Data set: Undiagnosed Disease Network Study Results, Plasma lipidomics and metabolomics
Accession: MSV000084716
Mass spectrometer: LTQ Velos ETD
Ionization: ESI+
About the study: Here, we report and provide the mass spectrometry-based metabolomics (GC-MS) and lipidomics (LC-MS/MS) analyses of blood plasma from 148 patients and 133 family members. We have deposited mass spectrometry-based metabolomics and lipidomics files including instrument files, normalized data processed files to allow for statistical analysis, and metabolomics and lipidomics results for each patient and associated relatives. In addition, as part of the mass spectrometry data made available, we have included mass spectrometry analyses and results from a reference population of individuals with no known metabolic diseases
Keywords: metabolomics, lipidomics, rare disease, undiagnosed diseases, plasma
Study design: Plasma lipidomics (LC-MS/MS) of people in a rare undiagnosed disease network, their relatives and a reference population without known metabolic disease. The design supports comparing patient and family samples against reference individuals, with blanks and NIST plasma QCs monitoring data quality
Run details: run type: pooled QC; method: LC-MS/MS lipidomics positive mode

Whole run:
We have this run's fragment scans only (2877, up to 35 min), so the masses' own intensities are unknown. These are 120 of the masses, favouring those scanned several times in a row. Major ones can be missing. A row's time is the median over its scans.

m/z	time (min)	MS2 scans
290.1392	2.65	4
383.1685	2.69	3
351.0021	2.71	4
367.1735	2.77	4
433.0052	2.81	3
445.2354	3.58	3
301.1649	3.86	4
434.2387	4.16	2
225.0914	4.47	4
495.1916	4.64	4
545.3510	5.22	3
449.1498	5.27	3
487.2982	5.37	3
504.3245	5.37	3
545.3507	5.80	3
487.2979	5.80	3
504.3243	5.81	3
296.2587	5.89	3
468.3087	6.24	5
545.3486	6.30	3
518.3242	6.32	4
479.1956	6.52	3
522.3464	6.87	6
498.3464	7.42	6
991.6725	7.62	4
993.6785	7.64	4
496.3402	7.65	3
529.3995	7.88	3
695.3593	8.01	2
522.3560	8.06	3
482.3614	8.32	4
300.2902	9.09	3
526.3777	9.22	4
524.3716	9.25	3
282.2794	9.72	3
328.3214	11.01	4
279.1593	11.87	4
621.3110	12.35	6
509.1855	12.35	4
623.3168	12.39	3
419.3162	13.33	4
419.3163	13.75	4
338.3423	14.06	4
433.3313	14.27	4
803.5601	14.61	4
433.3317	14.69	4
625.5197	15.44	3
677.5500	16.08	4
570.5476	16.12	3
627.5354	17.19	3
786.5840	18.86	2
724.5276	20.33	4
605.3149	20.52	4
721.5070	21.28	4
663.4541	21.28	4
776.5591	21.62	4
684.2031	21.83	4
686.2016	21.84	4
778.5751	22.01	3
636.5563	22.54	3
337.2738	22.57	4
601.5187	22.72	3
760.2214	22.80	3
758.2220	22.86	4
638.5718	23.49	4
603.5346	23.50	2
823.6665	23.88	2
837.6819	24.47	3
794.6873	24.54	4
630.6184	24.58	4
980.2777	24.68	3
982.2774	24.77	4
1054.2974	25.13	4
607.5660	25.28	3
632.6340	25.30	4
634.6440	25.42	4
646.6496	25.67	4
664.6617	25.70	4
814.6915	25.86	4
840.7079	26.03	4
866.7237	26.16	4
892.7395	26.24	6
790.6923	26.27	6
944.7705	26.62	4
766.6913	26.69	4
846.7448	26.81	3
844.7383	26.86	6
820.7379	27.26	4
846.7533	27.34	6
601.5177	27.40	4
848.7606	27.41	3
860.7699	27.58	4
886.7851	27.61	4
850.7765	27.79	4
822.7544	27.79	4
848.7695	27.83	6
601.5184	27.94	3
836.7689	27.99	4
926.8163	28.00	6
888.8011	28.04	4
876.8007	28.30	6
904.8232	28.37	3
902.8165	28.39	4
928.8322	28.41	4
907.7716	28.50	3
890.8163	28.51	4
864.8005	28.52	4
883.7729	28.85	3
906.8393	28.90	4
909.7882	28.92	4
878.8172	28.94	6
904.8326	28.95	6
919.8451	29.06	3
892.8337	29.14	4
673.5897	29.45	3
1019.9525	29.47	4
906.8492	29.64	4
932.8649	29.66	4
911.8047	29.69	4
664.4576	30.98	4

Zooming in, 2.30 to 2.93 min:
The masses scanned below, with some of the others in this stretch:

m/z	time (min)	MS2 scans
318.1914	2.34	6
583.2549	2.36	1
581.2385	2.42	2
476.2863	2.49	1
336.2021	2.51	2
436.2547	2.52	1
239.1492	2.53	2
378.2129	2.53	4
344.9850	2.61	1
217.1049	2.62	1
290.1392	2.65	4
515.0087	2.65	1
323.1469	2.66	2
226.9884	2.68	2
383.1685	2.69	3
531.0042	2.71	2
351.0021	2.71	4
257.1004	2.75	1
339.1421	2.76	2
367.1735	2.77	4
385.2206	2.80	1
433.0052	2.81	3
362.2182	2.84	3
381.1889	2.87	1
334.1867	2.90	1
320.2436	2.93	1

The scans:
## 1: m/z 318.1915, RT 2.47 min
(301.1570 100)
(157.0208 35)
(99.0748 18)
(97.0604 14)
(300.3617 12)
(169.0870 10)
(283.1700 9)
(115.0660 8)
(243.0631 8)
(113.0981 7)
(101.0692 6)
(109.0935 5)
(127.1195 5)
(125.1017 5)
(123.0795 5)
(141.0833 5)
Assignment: Tentative composition C15H28NO6+. A better scan would help confirm this. Some main peaks are unassigned, so the spectrum may be mixed.

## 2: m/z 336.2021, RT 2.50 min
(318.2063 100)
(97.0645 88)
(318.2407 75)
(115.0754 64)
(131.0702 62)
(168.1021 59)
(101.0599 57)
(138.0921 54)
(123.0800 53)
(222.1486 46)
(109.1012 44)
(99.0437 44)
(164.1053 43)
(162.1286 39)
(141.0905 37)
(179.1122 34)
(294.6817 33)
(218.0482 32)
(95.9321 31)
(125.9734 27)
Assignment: Tentative composition C15H30NO7+. Another ion of the same compound would help confirm this.
Peak assignments:
- m/z 222.1486 C13H20NO2+
- m/z 168.1021 C9H14NO2+
- m/z 162.1286 C11H16N+
- m/z 141.0905 C8H13O2+
- m/z 138.0921 C8H12NO+
- m/z 131.0702 C6H11O3+
- m/z 123.0800 C8H11O+
- m/z 115.0754 C6H11O2+
- m/z 109.1012 C8H13+
- m/z 101.0599 C5H9O2+
- m/z 99.0437 C5H7O2+
- m/z 97.0645 C6H9O+

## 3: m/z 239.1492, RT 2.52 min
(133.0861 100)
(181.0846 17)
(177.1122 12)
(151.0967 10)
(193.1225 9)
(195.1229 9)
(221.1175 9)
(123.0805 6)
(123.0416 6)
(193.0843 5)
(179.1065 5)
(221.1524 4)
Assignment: [M+H]+ of C10H22O6, probably pentaethylene glycol, OCCOCCOCCOCCOCCO. Likely class: Organooxygen compounds.
Possible structures for C10H22O6 [M+H]+ (probability):
- 0.88 pentaethylene glycol, OCCOCCOCCOCCOCCO
- 0.12 none of these
Peak assignments:
- m/z 195.1229 C8H19O5+ (loss of C2H4O)
- m/z 177.1122 C8H17O4+ (piece *CCOCCOCCOCCO)
- m/z 151.0967 C6H15O4+ (piece *OCCOCCOCCO)
- m/z 133.0861 C6H13O3+ (piece *CCOCCOCCO)
- m/z 123.0805 C8H11O+

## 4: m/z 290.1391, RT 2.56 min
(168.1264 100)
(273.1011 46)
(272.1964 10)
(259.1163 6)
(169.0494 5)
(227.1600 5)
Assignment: Tentative composition C16H20NO4+. A better scan would help confirm this.

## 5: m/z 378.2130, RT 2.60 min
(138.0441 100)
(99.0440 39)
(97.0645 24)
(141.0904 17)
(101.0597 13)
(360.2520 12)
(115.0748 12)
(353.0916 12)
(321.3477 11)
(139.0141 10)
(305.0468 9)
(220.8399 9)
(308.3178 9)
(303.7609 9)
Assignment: Tentative composition C17H32NO8+. Another ion of the same compound would help confirm this.

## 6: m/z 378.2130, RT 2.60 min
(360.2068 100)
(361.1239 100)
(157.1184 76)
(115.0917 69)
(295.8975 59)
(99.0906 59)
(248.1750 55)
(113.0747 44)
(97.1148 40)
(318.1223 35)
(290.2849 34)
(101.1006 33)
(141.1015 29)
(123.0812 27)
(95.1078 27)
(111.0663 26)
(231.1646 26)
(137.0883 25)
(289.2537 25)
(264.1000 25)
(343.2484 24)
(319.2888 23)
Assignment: Low-mass fragments fit 123.0812 C8H11O+, 111.0663 C4H7N4+. Formula: undetermined. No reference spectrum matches.

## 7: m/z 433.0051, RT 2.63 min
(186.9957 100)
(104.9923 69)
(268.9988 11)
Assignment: Probably not a sample metabolite as such: salt cluster ion, C10H15O10Na6+.

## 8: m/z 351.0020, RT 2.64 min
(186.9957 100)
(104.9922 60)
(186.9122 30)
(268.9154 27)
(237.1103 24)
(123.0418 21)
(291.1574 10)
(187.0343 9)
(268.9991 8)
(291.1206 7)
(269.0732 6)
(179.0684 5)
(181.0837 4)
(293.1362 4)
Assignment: Probably not a sample metabolite as such: salt cluster ion, C8H12O8Na5+. A better scan would help confirm this.

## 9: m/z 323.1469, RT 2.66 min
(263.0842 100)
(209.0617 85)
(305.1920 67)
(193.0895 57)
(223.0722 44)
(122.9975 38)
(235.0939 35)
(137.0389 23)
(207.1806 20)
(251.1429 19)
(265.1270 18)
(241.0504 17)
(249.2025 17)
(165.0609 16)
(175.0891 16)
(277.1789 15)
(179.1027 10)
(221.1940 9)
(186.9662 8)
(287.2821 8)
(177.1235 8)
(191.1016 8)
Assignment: Tentative composition C15H24NaO6+. A better scan would help confirm this.

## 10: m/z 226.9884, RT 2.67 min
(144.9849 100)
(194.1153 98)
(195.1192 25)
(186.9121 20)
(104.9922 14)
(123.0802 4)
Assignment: Probably not a sample metabolite as such: salt cluster ion, C4H7O5Na4+. A better scan would help confirm this.

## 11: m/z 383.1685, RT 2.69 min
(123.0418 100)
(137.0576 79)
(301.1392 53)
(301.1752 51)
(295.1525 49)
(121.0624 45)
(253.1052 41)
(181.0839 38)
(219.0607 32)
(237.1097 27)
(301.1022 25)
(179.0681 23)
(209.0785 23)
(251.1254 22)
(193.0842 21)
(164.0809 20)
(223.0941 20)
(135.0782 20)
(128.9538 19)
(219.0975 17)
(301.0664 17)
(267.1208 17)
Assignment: Tentative composition C17H28NaO8+. A better scan would help confirm this.
Peak assignments:
- m/z 295.1525 C14H24NaO5+ (loss of C3H4O3)
- m/z 267.1208 C12H20NaO5+
- m/z 253.1052 C11H18NaO5+
- m/z 251.1254 C12H20NaO4+
- m/z 237.1097 C11H18NaO4+
- m/z 223.0941 C10H16NaO4+
- m/z 209.0785 C9H14NaO4+
- m/z 193.0842 C9H14NaO3+
- m/z 181.0839 C8H14NaO3+
- m/z 179.0681 C8H12NaO3+
- m/z 137.0576 C6H10NaO2+
- m/z 135.0782 C7H12NaO+
- m/z 123.0418 C5H8NaO2+
- m/z 121.0624 C6H10NaO+

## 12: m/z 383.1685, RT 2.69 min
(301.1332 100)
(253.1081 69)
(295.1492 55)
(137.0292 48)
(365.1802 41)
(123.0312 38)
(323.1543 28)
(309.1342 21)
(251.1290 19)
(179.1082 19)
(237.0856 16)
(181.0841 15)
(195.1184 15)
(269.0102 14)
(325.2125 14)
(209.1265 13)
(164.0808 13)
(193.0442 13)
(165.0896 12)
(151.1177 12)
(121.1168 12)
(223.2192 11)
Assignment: Tentative composition C17H28NaO8+. A better scan would help confirm this.

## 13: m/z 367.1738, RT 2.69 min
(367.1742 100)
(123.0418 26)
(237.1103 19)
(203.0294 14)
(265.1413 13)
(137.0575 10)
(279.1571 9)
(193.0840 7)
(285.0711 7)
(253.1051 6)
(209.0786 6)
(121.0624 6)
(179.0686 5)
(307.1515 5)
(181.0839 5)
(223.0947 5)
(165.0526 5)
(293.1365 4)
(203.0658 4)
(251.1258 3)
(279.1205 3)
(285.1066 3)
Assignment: Ion C17H28NaO7+, likely [M+Na]+ of C17H28O7; structure open. A better scan would help confirm this.
Peak assignments:
- m/z 367.1742 C17H28NaO7+ precursor
- m/z 307.1515 C15H24NaO5+ (loss of C2H4O2)
- m/z 293.1365 C14H22NaO5+ (loss of C3H6O2)
- m/z 279.1571 C14H24NaO4+ (loss of C3H4O3)
- m/z 279.1205 C13H20NaO5+ (loss of C4H8O2)
- m/z 265.1413 C13H22NaO4+
- m/z 253.1051 C11H18NaO5+
- m/z 251.1258 C12H20NaO4+
- m/z 237.1103 C11H18NaO4+
- m/z 223.0947 C10H16NaO4+
- m/z 209.0786 C9H14NaO4+
- m/z 193.0840 C9H14NaO3+
- m/z 181.0839 C8H14NaO3+
- m/z 179.0686 C8H12NaO3+
- m/z 165.0526 C7H10NaO3+
- m/z 137.0575 C6H10NaO2+
- m/z 123.0418 C5H8NaO2+
- m/z 121.0624 C6H10NaO+

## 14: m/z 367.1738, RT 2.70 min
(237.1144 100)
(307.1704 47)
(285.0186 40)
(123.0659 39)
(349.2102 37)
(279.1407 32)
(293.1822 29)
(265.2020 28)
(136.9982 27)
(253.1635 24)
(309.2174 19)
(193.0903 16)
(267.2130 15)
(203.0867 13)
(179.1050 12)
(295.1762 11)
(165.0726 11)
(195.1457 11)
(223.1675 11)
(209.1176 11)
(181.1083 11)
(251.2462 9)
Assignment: Tentative composition C17H28NaO7+. A better scan would help confirm this.

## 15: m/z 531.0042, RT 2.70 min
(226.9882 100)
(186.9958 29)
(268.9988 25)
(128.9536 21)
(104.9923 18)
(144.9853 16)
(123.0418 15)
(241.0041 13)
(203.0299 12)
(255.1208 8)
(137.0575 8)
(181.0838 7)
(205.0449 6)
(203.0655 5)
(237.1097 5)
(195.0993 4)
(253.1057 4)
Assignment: Likely inorganic or metal-containing ion. A better scan would help confirm this.

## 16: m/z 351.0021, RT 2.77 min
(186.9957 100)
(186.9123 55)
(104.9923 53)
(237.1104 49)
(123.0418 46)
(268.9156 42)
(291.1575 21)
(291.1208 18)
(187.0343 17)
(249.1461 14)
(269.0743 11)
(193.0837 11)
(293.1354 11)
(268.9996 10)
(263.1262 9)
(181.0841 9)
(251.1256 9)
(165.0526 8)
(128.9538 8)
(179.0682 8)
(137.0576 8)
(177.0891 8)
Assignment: Probably not a sample metabolite as such: salt cluster ion, C8H12O8Na5+. A better scan would help confirm this.

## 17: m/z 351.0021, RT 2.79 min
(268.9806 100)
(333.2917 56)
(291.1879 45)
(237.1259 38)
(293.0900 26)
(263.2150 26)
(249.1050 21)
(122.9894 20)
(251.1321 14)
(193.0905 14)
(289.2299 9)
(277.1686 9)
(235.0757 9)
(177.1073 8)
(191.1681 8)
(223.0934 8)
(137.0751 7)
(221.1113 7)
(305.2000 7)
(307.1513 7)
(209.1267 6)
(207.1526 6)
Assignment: Probably not a sample metabolite as such: salt cluster ion, C8H12O8Na5+. A better scan would help confirm this.

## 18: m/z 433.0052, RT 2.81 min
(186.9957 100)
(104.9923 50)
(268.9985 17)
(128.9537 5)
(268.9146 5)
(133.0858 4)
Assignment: Probably not a sample metabolite as such: salt cluster ion, C10H15O10Na6+.

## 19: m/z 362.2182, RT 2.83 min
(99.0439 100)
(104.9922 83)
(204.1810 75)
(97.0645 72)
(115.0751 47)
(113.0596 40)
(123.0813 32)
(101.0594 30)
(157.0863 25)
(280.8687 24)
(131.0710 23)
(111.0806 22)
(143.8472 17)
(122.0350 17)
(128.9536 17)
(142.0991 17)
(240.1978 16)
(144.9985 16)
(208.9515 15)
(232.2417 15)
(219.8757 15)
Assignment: Ion formula C17H32NO7+; adduct and structure open. A better scan would help confirm this.
Possible structures for C17H28O7 [M+NH4]+ (probability):
- 0.09 [6-oxo-6-(2-prop-2-enoyloxyethoxy)hexyl] 6-hydroxyhexanoate, C=CC(=O)OCCOC(=O)CCCCCOC(=O)CCCCCO
- 0.04 C=CC(=O)OCCCOC(C1COC(C)(C)O1)C1COC(C)(C)O1
- 0.87 none of these
Peak assignments:
- m/z 157.0863 C8H13O3+
- m/z 131.0710 C6H11O3+
- m/z 123.0813 C8H11O+
- m/z 115.0751 C6H11O2+
- m/z 113.0596 C6H9O2+
- m/z 111.0806 C7H11O+
- m/z 101.0594 C5H9O2+
- m/z 99.0439 C5H7O2+
- m/z 97.0645 C6H9O+

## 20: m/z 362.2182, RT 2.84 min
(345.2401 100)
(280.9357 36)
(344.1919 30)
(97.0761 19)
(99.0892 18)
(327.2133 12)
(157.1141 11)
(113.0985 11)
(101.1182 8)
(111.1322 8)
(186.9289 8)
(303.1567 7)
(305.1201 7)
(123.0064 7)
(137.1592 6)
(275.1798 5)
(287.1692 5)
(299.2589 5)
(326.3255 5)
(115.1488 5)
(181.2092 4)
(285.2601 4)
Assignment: Tentative composition C17H32NO7+. A better scan would help confirm this.

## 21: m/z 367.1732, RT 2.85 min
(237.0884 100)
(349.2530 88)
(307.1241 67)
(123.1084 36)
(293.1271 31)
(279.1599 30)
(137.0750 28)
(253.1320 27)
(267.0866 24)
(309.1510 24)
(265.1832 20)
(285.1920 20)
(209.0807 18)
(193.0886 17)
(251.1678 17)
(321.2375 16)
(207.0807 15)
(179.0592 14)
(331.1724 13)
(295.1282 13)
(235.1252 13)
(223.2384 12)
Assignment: Tentative composition C17H28NaO7+. A better scan would help confirm this.

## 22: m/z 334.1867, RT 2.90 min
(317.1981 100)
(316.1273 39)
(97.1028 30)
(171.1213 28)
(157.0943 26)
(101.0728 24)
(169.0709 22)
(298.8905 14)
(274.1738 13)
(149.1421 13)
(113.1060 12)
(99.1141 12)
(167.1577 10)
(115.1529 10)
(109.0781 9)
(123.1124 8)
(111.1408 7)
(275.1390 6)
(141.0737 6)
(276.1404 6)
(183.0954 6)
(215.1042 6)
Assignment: Ion formula C15H28NO7+; adduct and structure open. A better scan would help confirm this.

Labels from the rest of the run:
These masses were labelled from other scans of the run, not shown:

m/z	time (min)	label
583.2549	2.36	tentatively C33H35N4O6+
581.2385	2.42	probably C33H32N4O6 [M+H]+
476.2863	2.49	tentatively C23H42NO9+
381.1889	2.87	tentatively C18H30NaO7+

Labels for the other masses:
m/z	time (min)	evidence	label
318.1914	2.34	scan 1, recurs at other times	tentatively C15H28NO6+ (the spectrum may be mixed) (perhaps background, or a peak's tail)
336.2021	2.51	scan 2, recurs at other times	tentatively C15H30NO7+ (perhaps background, or a peak's tail)
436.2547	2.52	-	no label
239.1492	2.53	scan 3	likely pentaethylene glycol, C10H22O6 [M+H]+, usually a lab contaminant
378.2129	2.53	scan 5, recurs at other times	tentatively C17H32NO8+ (perhaps background, or a peak's tail)
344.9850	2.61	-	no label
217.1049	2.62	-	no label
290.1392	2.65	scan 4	tentatively C16H20NO4+
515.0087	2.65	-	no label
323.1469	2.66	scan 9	tentatively C15H24NaO6+
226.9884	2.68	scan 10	probably a salt cluster ion
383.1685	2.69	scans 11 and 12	tentatively C17H28NaO8+
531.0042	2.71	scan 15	probably an inorganic or metal-containing ion
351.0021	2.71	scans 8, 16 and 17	probably a salt cluster ion
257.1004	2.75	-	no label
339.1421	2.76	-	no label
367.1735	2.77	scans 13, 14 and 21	probably C17H28O7 [M+Na]+
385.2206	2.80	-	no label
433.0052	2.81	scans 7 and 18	probably a salt cluster ion
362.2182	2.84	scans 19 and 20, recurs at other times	probably C17H32NO7+ (perhaps background, or a peak's tail)
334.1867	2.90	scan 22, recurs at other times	probably C15H28NO7+ (perhaps background, or a peak's tail)
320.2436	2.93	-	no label